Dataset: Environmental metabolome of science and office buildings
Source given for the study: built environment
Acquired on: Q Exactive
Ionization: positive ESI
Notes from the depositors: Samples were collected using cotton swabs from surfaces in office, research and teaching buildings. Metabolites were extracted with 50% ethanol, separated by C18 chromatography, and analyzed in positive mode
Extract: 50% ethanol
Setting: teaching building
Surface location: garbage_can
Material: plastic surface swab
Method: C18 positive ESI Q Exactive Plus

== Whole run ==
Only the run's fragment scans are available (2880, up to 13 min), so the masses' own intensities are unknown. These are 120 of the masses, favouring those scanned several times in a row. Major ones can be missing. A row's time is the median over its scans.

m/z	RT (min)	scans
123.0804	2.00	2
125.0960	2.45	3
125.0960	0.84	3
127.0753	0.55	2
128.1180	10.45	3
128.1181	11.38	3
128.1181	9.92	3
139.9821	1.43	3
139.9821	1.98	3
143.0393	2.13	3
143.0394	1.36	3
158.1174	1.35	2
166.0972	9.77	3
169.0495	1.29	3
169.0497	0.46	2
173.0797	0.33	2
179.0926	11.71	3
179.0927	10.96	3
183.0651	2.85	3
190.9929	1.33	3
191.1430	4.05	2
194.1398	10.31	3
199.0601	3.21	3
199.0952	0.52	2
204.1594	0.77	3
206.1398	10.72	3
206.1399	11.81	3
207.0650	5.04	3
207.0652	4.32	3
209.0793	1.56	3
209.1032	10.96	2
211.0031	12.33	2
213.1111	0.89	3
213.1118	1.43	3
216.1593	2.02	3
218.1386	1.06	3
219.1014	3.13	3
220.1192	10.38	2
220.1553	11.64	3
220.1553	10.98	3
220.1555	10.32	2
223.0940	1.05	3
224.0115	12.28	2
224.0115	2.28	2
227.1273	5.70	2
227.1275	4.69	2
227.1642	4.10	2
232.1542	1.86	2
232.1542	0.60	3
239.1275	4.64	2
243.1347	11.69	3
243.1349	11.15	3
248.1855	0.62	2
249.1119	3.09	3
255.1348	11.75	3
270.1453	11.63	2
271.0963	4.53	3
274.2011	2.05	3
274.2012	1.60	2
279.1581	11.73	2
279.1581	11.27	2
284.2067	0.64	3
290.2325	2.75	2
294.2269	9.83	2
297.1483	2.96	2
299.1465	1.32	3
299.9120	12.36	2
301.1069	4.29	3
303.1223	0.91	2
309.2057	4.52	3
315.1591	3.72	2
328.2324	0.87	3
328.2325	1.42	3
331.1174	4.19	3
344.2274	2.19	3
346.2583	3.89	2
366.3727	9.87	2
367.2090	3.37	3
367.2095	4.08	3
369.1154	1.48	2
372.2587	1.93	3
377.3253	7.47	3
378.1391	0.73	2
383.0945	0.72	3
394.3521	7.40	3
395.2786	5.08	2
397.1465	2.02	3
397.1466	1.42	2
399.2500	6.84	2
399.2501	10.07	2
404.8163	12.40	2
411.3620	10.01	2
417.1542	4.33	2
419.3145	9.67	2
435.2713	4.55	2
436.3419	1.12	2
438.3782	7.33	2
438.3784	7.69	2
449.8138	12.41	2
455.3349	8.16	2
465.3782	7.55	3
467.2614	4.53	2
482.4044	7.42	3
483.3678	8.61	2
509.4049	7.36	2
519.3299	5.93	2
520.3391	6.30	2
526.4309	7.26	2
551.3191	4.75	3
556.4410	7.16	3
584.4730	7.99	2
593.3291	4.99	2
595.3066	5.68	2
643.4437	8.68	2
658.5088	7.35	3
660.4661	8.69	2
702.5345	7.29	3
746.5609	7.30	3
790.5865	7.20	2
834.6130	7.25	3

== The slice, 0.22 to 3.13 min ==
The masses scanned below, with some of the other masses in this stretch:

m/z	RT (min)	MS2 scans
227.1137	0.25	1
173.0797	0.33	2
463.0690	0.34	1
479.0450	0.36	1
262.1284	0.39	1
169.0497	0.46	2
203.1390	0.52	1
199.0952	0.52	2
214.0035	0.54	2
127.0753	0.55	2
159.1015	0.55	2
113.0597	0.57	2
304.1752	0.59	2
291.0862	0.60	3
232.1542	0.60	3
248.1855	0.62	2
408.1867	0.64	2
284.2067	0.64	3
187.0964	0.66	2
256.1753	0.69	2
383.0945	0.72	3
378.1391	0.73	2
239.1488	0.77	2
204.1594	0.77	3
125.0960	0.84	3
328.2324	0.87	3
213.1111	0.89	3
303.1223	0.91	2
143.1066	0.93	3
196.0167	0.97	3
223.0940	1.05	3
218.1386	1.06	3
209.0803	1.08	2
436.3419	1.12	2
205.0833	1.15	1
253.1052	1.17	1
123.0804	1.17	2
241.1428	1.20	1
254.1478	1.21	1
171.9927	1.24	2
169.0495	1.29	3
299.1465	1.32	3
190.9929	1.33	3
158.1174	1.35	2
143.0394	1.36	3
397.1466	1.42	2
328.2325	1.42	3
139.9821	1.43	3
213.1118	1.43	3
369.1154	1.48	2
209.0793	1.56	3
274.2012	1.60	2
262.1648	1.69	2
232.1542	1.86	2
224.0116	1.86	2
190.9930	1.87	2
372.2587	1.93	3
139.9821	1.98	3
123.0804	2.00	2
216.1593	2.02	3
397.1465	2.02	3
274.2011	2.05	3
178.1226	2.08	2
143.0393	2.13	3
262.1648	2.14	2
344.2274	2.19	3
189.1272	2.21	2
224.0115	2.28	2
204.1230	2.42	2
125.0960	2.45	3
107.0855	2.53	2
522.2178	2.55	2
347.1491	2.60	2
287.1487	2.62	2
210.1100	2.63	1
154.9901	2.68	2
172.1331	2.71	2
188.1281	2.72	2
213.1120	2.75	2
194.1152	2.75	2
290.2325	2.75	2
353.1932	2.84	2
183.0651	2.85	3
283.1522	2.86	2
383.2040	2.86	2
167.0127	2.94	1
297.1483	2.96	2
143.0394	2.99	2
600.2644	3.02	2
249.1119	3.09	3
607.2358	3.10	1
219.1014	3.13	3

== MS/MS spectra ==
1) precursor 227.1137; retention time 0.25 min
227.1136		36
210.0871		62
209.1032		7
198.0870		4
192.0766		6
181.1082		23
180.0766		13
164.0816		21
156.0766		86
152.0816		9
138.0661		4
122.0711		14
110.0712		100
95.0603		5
Putatively Carnosine (C9H14N4O3, [M+H]+): NCCC(=O)NC(Cc1c[nH]cn1)C(=O)O. Belongs to Peptidomimetics.
Peaks:
95.0603 = C5H7N2+ loss of C4H8N2O3
110.0712 = C5H8N3+ histidine immonium
122.0711 = C6H8N3+ loss of C3H7NO3
138.0661 = C6H8N3O+ loss of C3H7NO2
152.0816 = C7H10N3O+ loss of C2H5NO2
156.0766 = C6H10N3O2+ from *NC(Cc1c[nH]cn1)C(=O)O
164.0816 = C8H10N3O+ loss of CH5NO2
180.0766 = C8H10N3O2+ loss of CH5NO
181.1082 = C8H13N4O+ loss of CH2O2
192.0766 = C9H10N3O2+ loss of H2O + NH3
198.0870 = C8H12N3O3+ loss of CH3N
209.1032 = C9H13N4O2+ loss of H2O
210.0871 = C9H12N3O3+ loss of NH3
227.1136 = C9H15N4O3+ (precursor)

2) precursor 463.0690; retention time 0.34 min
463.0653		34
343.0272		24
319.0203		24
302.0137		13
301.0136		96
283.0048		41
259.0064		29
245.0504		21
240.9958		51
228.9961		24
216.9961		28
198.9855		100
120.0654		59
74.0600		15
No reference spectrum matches. Formula: undetermined. Losses from the precursor: C6H12O6 to 283.0048. Low-mass fragments fit 120.0654 C4H10NO3+, 74.0600 C3H8NO+.

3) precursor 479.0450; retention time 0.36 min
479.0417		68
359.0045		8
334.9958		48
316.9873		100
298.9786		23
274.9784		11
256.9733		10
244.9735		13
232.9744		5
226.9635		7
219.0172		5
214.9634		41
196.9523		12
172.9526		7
Reads as inorganic or metal-containing ion.

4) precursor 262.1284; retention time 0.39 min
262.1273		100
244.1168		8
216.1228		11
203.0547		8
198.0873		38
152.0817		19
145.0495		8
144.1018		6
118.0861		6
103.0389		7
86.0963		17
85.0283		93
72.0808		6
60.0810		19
Fragments are those of a acylcarnitine. Mass fits CAR 4:1;O2, C11H19NO6, as [M+H]+.
Peaks:
60.0810 = C3H10N+
72.0808 = C4H10N+ loss of C7H10O6
85.0283 = C4H5O2+ loss of C7H15NO4
86.0963 = C5H12N+ loss of C6H8O6
103.0389 = C4H7O3+ loss of C7H13NO3
118.0861 = C5H12NO2+ loss of C6H8O4
144.1018 = C7H14NO2+ loss of C4H6O4
145.0495 = C6H9O4+ loss of C5H11NO2
203.0547 = C8H11O6+ loss of C3H9N
216.1228 = C10H18NO4+ loss of CH2O2
244.1168 = C11H18NO5+ loss of H2O
262.1273 = C11H20NO6+ (precursor)

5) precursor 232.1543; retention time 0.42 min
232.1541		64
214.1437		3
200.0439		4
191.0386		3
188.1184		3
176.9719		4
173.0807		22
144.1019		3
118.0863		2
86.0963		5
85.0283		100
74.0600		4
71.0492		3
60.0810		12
[M+H]+ of CAR 4:0, C11H21NO4 (rule-based lipid annotation).
Peaks:
60.0810 = C3H10N+ loss of C8H12O4
85.0283 = C4H5O2+ loss of C7H17NO2
86.0963 = C5H12N+ loss of C6H10O4
173.0807 = C8H13O4+ loss of C3H9N
232.1541 = C11H22NO4+ (precursor)

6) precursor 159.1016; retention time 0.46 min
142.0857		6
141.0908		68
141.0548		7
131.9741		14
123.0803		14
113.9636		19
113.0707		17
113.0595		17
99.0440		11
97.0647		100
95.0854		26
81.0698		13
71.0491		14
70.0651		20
Formula C8H14O3 ([M+H]+), rings plus double bonds: 2. No structure assigned.
Peaks:
71.0491 = C4H7O+ loss of C4H8O2
81.0698 = C6H9+ loss of C2H6O3
95.0854 = C7H11+ loss of CH2O2 + H2O
97.0647 = C6H9O+ loss of C2H6O2
99.0440 = C5H7O2+ loss of C3H8O
113.0595 = C6H9O2+ loss of C2H6O
123.0803 = C8H11O+ loss of 2 H2O
141.0908 = C8H13O2+ loss of H2O

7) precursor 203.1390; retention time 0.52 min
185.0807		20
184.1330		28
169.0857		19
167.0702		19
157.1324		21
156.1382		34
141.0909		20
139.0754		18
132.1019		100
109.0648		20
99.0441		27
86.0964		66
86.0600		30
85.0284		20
Ion C9H19N2O3+, likely [M+H]+ of C9H18N2O3; structure open. Likely class: Carboxylic acids and derivatives.
Possible structures for C9H18N2O3 [M+H]+ (probability):
Ala-Ile, CCC(C)C(NC(=O)C(C)N)C(=O)O 8%
Ala-Leu, CC(C)CC(NC(=O)C(C)N)C(=O)O 8%
not listed 84%
Peaks:
85.0284 = C4H5O2+ loss of C5H14N2O
86.0600 = C4H8NO+ loss of C5H11NO2
86.0964 = C5H12N+ loss of C4H7NO3
99.0441 = C5H7O2+ loss of C4H12N2O
109.0648 = C7H9O+
132.1019 = C6H14NO2+ loss of C3H5NO
139.0754 = C8H11O2+
141.0909 = C8H13O2+ loss of CH6N2O
157.1324 = C8H17N2O+ loss of CH2O2

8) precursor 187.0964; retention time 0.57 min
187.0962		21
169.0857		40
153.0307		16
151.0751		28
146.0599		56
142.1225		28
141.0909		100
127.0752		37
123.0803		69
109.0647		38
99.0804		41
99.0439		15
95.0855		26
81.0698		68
Ion C9H15O4+, likely [M+H]+ of C9H14O4; structure open.
Peaks:
81.0698 = C6H9+ loss of C3H6O4
95.0855 = C7H11+ loss of C2H4O4
99.0439 = C5H7O2+ loss of C4H8O2
99.0804 = C6H11O+ loss of C3H4O3
109.0647 = C7H9O+ loss of C2H6O3
123.0803 = C8H11O+ loss of CH2O2 + H2O
127.0752 = C7H11O2+ loss of C2H4O2
141.0909 = C8H13O2+ loss of CH2O2
151.0751 = C9H11O2+ loss of 2 H2O
169.0857 = C9H13O3+ loss of H2O
187.0962 = C9H15O4+ (precursor)

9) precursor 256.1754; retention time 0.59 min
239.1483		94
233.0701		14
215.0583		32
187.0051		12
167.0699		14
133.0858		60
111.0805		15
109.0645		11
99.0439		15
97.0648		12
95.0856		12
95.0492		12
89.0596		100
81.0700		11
Tentatively pentaethylene glycol, OCCOCCOCCOCCOCCO (C10H22O6, [M+NH4]+).
Possible structures for C10H22O6 [M+NH4]+ (probability):
pentaethylene glycol, OCCOCCOCCOCCOCCO 61%
not listed 39%
Peaks:
81.0700 = C6H9+
89.0596 = C4H9O2+
95.0492 = C6H7O+
95.0856 = C7H11+
97.0648 = C6H9O+
99.0439 = C5H7O2+
109.0645 = C7H9O+
111.0805 = C7H11O+
133.0858 = C6H13O3+
239.1483 = C10H23O6+ loss of NH3

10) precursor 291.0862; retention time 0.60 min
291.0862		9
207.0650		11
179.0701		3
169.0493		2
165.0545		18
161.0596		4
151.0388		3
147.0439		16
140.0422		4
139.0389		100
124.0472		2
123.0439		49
[M+H]+, C15H14O6, Oc1cc(O)c2c(c1)OC(c1ccc(O)c(O)c1)C(O)C2, epicatechin [level 2] The isomer 3`,4,4`,5,7-Pentahydroxyflavan (Oc1cc(O)c2c(c1)OC(c1ccc(O)c(O)c1)CC2O) fits about as well. (Phenylpropanoids and polyketides / Flavonoids).
Peaks:
123.0439 = C7H7O2+ loss of C8H8O4
139.0389 = C7H7O3+ loss of C8H8O3
147.0439 = C9H7O2+ loss of C6H8O4
151.0388 = C8H7O3+ loss of C7H8O3
161.0596 = C10H9O2+ loss of C5H6O4
165.0545 = C9H9O3+ loss of C6H6O3
169.0493 = C8H9O4+ loss of C7H6O2
179.0701 = C10H11O3+ loss of C5H4O3
207.0650 = C11H11O4+ loss of C4H4O2
291.0862 = C15H15O6+ (precursor)

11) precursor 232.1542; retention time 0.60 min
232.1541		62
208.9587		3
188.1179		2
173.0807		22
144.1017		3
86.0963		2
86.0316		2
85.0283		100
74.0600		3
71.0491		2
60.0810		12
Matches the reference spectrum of CAR 4:0: C11H22NO4, ion [M]+. (acylcarnitine).
Peaks:
60.0810 = C3H10N+ loss of C8H12O4
71.0491 = C4H7O+ loss of C7H15NO3
85.0283 = C4H5O2+ loss of C7H17NO2
144.1017 = C7H14NO2+ loss of C4H8O2
173.0807 = C8H13O4+ loss of C3H9N
232.1541 = C11H22NO4+ (precursor)

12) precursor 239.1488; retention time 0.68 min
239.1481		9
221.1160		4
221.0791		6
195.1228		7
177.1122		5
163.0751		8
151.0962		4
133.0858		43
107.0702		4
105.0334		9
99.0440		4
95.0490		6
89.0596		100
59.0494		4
Appears at about the same time as scan 9, and together they fit one molecule, C10H22O6, as [M+NH4]+ there and [M+H]+ here. That would make the ion C10H23O6+.
Peaks:
59.0494 = C3H7O+ loss of C7H16O5
89.0596 = C4H9O2+ loss of C6H14O4
95.0490 = C6H7O+
105.0334 = C7H5O+
107.0702 = C4H11O3+ loss of C6H12O3
133.0858 = C6H13O3+ loss of C4H10O3
177.1122 = C8H17O4+ loss of C2H6O2
195.1228 = C8H19O5+ loss of C2H4O
239.1481 = C10H23O6+ (precursor)

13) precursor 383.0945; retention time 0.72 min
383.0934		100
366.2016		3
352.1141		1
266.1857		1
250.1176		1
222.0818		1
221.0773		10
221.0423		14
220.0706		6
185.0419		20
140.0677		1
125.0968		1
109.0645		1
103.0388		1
Ion C15H20NaO10+, likely [M+Na]+ of C15H20O10; structure open.
Possible structures for C15H20O10 [M+Na]+ (probability):
Benzoic acid + 1O, 2MeO, O-Hex, COc1cc(C(=O)OC2OC(CO)C(O)C(O)C2O)cc(OC)c1O 10%
Glucosyringic acid, COc1cc(C(=O)O)cc(OC)c1OC1OC(CO)C(O)C(O)C1O 8%
not listed 82%
Peaks:
103.0388 = C4H7O3+
125.0968 = C8H13O+
185.0419 = C6H10NaO5+ loss of C9H10O5
220.0706 = C10H13NaO4+•
221.0423 = C9H10NaO5+ loss of C6H10O5
221.0773 = C10H14NaO4+ loss of C5H6O6
383.0934 = C15H20NaO10+ (precursor)

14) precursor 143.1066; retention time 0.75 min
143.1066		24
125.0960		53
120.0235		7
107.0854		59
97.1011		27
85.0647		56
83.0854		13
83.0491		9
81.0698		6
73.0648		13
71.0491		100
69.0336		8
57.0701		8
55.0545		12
The ion is C8H15O2+.
Peaks:
55.0545 = C4H7+ loss of C4H8O2
57.0701 = C4H9+ loss of C4H6O2
69.0336 = C4H5O+ loss of C4H10O
71.0491 = C4H7O+ loss of C4H8O
73.0648 = C4H9O+ loss of C4H6O
81.0698 = C6H9+ loss of C2H6O2
83.0491 = C5H7O+ loss of C3H8O
83.0854 = C6H11+ loss of C2H4O2
85.0647 = C5H9O+ loss of C3H6O
97.1011 = C7H13+ loss of CH2O2
107.0854 = C8H11+ loss of 2 H2O
125.0960 = C8H13O+ loss of H2O
143.1066 = C8H15O2+ (precursor)

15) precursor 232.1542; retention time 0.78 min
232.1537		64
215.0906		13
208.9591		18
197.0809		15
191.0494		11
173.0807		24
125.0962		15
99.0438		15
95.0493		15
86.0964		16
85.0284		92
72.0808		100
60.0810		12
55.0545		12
Fragments are those of a acylcarnitine. Mass fits CAR 4:0, C11H21NO4, as [M+H]+.
Peaks:
55.0545 = C4H7+ loss of C7H15NO4
60.0810 = C3H10N+ loss of C8H12O4
72.0808 = C4H10N+ loss of C7H12O4
85.0284 = C4H5O2+ loss of C7H17NO2
86.0964 = C5H12N+ loss of C6H10O4
95.0493 = C6H7O+
99.0438 = C5H7O2+ loss of C6H15NO2
125.0962 = C8H13O+ loss of C3H9NO3
173.0807 = C8H13O4+ loss of C3H9N
232.1537 = C11H22NO4+ (precursor)

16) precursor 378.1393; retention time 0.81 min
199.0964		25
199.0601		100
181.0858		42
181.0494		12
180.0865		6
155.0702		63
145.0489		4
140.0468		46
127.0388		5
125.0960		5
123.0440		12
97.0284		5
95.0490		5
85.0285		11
Appears at about the same time as scan 13, and the two masses fit one molecule, C15H20O10, as [M+Na]+ there and [M+NH4]+ here. Glucosyringic acid, COc1cc(C(=O)O)cc(OC)c1OC1OC(CO)C(O)C(O)C1O or a close isomer (C15H20O10, [M+NH4]+). Likely class: Tannins.
Possible structures for C15H20O10 [M+NH4]+ (probability):
Glucosyringic acid, COc1cc(C(=O)O)cc(OC)c1OC1OC(CO)C(O)C(O)C1O 35%
Benzoic acid + 1O, 2MeO, O-Hex, COc1cc(C(=O)OC2OC(CO)C(O)C(O)C2O)cc(OC)c1O 18%
not listed 47%
Peaks:
85.0285 = C4H5O2+
95.0490 = C6H7O+
97.0284 = C5H5O2+
123.0440 = C7H7O2+
125.0960 = C8H13O+
127.0388 = C6H7O3+
140.0468 = C7H8O3+•
145.0489 = C6H9O4+
155.0702 = C8H11O3+
180.0865 = C6H14NO5+ loss of C9H10O5
181.0494 = C9H9O4+ loss of C6H15NO6
181.0858 = C10H13O3+ loss of C5H11NO7
199.0601 = C9H11O5+ loss of C6H13NO5
199.0964 = C10H15O4+ loss of C5H9NO6

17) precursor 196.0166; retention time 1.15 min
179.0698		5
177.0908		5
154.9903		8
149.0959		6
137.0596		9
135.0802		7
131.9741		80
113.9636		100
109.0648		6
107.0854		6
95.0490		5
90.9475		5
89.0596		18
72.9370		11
Reads as iron adduct ion (FeC6H10N3O+).

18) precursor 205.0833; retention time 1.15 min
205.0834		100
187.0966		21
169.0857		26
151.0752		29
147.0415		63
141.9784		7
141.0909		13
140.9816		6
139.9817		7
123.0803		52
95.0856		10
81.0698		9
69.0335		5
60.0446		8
Tentative composition C10H14NaO3+.
Peaks:
69.0335 = C4H5O+ loss of C6H9NaO2
81.0698 = C6H9+ loss of C4H5NaO3
95.0856 = C7H11+ loss of C3H3NaO3
123.0803 = C8H11O+ loss of C2H3NaO2
141.0909 = C8H13O2+ loss of C2HNaO
147.0415 = C7H8NaO2+ loss of C3H6O
151.0752 = C9H11O2+ loss of CH3NaO
169.0857 = C9H13O3+ loss of CHNa
205.0834 = C10H14NaO3+ (precursor)

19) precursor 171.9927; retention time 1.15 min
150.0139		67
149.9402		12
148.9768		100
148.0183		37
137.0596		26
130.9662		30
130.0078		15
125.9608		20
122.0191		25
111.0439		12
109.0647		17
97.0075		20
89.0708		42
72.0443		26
Reads as iron adduct ion (FeC4H8N2O2+). A better scan would help confirm this.

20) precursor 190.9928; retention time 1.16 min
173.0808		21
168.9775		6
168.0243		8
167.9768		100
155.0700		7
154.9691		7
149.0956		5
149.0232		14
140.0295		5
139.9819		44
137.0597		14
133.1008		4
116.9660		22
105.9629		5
Reads as inorganic or metal-containing ion. A better scan would help confirm this.

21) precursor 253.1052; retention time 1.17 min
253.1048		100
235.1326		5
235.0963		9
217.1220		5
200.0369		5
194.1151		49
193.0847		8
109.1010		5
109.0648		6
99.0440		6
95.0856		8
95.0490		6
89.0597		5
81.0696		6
Tentative composition C11H18NaO5+. A better scan would help confirm this.

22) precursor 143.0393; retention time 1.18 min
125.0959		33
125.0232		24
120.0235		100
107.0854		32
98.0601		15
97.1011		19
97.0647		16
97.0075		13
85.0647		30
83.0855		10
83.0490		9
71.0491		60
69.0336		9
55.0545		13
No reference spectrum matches. Formula: undetermined. Low-mass fragments fit 98.0601 C5H8NO+, 97.0647 C6H9O+, 83.0490 C5H7O+, 71.0491 C4H7O+, 69.0336 C4H5O+.

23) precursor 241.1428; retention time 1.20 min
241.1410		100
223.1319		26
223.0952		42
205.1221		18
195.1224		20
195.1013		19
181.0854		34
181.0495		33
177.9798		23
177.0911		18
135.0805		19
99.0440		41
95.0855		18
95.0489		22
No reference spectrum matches. Formula: undetermined. Losses from the precursor: H2O to 223.1319, 2 H2O to 205.1221, C2H6O to 195.1013, C6H10O4 to 95.0855. Low-mass fragments fit 135.0805 C9H11O+, 99.0440 C5H7O2+, 95.0855 C7H11+, 95.0489 C6H7O+.

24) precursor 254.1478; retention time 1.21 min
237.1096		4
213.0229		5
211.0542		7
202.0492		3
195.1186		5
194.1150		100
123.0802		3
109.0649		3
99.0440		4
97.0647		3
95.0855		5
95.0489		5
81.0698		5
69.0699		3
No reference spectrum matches. Formula: undetermined. Low-mass fragments fit 95.0855 C7H11+, 81.0698 C6H9+.

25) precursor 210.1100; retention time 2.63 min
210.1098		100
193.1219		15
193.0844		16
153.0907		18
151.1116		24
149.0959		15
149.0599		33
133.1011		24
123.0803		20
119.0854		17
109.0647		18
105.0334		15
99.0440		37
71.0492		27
The ion is C9H17NNaO3+. Another ion of the same compound would help confirm this.
Peaks:
71.0492 = C4H7O+ loss of C5H10NNaO2
99.0440 = C5H7O2+ loss of C4H10NNaO
105.0334 = C7H5O+
109.0647 = C7H9O+
119.0854 = C9H11+
123.0803 = C8H11O+
153.0907 = C9H13O2+
210.1098 = C9H17NNaO3+ (precursor)

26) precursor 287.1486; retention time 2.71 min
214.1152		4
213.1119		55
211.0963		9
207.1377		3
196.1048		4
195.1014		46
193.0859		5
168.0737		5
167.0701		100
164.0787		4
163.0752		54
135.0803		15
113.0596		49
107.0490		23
Tentative composition C14H23O6+.
Possible structures for C14H22O6 [M+H]+ (probability):
C=C(C)C(=O)OCCOCCOCCOC(=O)C(=C)C 11%
not listed 89%
Peaks:
107.0490 = C7H7O+ loss of C7H16O5
113.0596 = C6H9O2+ loss of C8H14O4
135.0803 = C9H11O+ loss of C5H12O5
167.0701 = C9H11O3+ loss of C5H12O3
193.0859 = C11H13O3+
195.1014 = C11H15O3+ loss of C3H8O3
211.0963 = C11H15O4+ loss of C3H8O2
213.1119 = C11H17O4+ loss of C3H6O2

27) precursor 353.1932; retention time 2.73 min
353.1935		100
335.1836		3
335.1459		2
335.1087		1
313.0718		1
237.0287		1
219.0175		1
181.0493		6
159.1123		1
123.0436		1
Ion C17H30NaO6+, likely [M+Na]+ of C17H30O6; structure open. A better scan would help confirm this.
Peaks:
123.0436 = C7H7O2+
181.0493 = C9H9O4+
335.1836 = C17H28NaO5+ loss of H2O
353.1935 = C17H30NaO6+ (precursor)

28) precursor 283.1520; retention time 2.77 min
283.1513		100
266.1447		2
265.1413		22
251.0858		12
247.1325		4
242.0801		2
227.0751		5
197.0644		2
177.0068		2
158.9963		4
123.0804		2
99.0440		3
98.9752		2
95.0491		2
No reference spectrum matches. Formula: undetermined. Losses from the precursor: H2O to 265.1413. Low-mass fragments fit 123.0804 C8H11O+, 99.0440 C5H7O2+, 95.0491 C6H7O+.

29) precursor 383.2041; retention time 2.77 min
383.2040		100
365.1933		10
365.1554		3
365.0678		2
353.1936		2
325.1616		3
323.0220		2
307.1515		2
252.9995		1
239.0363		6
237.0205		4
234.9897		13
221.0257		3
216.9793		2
Ion C18H32NaO7+, likely [M+Na]+ of C18H32O7; structure open.

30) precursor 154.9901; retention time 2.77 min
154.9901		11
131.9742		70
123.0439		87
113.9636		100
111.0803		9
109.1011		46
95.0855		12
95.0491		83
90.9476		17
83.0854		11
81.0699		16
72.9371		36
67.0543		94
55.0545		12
Reads as iron adduct ion (FeC4H7N2O+). A better scan would help confirm this.

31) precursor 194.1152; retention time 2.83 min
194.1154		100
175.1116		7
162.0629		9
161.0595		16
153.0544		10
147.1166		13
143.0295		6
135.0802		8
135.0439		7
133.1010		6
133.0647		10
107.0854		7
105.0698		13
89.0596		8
The ion is C9H17NNaO2+. Another ion of the same compound would help confirm this.

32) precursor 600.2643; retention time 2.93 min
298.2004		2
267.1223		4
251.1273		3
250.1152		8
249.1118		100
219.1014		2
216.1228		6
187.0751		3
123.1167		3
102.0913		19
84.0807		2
The ion is C28H42NO13+. Likely class: Lignan glycosides.
Peaks:
216.1228 = C10H18NO4+
249.1118 = C14H17O4+

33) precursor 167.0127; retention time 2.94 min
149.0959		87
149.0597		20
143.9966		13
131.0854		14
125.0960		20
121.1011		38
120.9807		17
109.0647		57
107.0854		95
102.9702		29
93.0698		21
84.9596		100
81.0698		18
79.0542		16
Reads as inorganic or metal-containing ion. A better scan would help confirm this.

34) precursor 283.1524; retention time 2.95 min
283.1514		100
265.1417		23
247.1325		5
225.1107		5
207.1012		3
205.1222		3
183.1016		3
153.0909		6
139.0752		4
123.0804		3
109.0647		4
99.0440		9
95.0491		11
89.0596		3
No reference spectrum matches. Formula: undetermined. Losses from the precursor: H2O to 265.1417. Low-mass fragments fit 123.0804 C8H11O+, 109.0647 C7H9O+, 99.0440 C5H7O2+, 95.0491 C6H7O+, 89.0596 C4H9O2+.

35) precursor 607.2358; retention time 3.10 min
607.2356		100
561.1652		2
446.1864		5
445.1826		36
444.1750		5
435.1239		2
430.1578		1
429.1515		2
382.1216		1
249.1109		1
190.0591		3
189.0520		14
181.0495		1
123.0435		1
Ion C28H40NaO13+, likely [M+Na]+ of C28H40O13; structure open. Likely class: Lignan glycosides.
Possible structures for C28H40O13 [M+Na]+ (probability):
COc1cc(CC(CO)C(CO)Cc2cc(OC)c(OC3OC(CO)C(O)C(O)C3O)c(OC)c2)cc(OC)c1O 45%
COCC(Cc1cc(OC)c(O)c(OC)c1)C(COC1OC(CO)C(O)C(O)C1O)Cc1cc(O)c(O)c(OC)c1 4%
COc1cc(CC(CO)C(COC2OC(CO)C(O)C(O)C2O)Cc2cc(OC)c(O)c(OC)c2)cc(OC)c1O 3%
not listed 48%
Peaks:
181.0495 = C9H9O4+
189.0520 = C9H10NaO3+
429.1515 = C21H26NaO8+ loss of C7H14O5
444.1750 = C22H29NaO8+•
445.1826 = C22H30NaO8+ loss of C6H10O5
607.2356 = C28H40NaO13+ (precursor)

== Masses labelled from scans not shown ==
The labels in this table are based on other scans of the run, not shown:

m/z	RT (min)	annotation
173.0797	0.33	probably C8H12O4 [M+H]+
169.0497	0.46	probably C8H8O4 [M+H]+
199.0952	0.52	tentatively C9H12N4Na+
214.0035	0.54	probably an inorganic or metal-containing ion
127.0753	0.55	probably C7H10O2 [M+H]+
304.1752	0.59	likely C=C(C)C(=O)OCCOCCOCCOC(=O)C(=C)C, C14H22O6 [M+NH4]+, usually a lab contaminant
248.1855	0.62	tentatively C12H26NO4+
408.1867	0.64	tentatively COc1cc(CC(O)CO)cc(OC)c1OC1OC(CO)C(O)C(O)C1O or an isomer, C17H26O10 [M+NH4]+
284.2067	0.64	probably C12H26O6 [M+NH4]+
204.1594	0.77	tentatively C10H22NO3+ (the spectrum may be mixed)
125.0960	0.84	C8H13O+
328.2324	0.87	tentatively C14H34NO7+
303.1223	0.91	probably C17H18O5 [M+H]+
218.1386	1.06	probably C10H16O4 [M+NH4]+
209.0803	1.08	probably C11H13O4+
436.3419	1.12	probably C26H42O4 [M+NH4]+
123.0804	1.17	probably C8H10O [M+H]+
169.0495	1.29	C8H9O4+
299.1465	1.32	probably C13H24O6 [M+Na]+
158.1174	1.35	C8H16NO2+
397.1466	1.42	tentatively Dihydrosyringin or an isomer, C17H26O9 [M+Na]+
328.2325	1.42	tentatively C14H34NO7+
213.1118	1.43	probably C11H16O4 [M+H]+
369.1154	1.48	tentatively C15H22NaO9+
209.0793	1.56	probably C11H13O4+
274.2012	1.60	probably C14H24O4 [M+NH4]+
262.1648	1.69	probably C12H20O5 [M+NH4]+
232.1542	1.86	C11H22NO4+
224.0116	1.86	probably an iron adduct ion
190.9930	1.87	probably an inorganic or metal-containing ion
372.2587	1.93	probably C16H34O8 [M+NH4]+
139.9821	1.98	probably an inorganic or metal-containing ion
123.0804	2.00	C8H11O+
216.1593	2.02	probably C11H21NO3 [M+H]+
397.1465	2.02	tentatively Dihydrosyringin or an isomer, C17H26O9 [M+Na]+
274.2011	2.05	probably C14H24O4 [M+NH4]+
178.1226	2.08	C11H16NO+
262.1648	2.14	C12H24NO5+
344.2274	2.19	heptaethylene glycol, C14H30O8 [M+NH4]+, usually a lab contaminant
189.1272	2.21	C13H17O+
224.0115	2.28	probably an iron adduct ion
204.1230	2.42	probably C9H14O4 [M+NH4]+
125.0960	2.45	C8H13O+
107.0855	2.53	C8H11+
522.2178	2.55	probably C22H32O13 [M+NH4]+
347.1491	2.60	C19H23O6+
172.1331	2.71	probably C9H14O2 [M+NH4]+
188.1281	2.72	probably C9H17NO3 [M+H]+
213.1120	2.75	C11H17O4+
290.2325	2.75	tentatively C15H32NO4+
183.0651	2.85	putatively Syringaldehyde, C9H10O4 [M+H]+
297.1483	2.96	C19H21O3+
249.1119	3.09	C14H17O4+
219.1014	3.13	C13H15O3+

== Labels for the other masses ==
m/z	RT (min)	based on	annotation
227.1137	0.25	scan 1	putatively Carnosine, C9H14N4O3 [M+H]+
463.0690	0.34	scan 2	unassigned
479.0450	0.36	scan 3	probably an inorganic or metal-containing ion
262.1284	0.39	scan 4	CAR 4:1;O2, C11H19NO6 [M+H]+
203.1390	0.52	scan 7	probably C9H18N2O3 [M+H]+
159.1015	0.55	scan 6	probably C8H14O3 [M+H]+
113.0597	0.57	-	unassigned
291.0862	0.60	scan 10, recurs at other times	putatively epicatechin or an isomer, C15H14O6 [M+H]+ (perhaps background, or a peak's tail)
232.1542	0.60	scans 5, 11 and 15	CAR 4:0, C11H21NO4 [M+H]+
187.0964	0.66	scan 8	probably C9H14O4 [M+H]+
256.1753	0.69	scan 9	tentatively pentaethylene glycol, C10H22O6 [M+NH4]+, usually a lab contaminant
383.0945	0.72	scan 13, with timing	probably [M+Na]+ of the molecule that gives 378.1391 (Glucosyringic acid or an isomer)
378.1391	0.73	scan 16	Glucosyringic acid or an isomer, C15H20O10 [M+NH4]+
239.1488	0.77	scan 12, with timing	probably [M+H]+ of the molecule that gives 256.1753 (tentatively pentaethylene glycol), usually a lab contaminant
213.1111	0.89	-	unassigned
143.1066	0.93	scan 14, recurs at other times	C8H15O2+ (perhaps background, or a peak's tail)
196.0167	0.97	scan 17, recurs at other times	probably an iron adduct ion (perhaps background, or a peak's tail)
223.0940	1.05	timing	probably [M+Na]+ of the molecule that gives 218.1386 (C10H16O4)
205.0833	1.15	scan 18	tentatively C10H14NaO3+
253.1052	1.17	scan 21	tentatively C11H18NaO5+
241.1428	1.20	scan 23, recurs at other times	unassigned (perhaps background, or a peak's tail)
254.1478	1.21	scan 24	unassigned
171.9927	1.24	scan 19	probably an iron adduct ion
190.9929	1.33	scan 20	probably an inorganic or metal-containing ion
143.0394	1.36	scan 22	unassigned
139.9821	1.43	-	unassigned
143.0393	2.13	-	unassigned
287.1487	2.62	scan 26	tentatively C14H23O6+
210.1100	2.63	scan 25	probably C9H17NNaO3+
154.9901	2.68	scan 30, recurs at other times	probably an iron adduct ion (perhaps background, or a peak's tail)
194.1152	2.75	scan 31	probably C9H17NNaO2+
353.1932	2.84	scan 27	probably C17H30O6 [M+Na]+
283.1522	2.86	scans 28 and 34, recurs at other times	unassigned (perhaps background, or a peak's tail)
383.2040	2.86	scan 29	probably C18H32O7 [M+Na]+
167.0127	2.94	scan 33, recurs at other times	probably an inorganic or metal-containing ion (perhaps background, or a peak's tail)
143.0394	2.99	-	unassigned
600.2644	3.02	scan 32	C28H42NO13+
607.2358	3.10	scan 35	probably C28H40O13 [M+Na]+

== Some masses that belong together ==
- At 0.69 min, 2 masses probably come from one molecule, tentatively pentaethylene glycol (C10H22O6), usually a lab contaminant: 256.1753 [M+NH4]+ and 239.1488 [M+H]+.
- At 0.73 min, 2 masses probably come from one molecule, Glucosyringic acid or an isomer (C15H20O10): 378.1391 [M+NH4]+ and 383.0945 [M+Na]+.
- At 1.06 min, 2 masses probably come from one molecule, C10H16O4: 218.1386 [M+NH4]+ and 223.0940 [M+Na]+.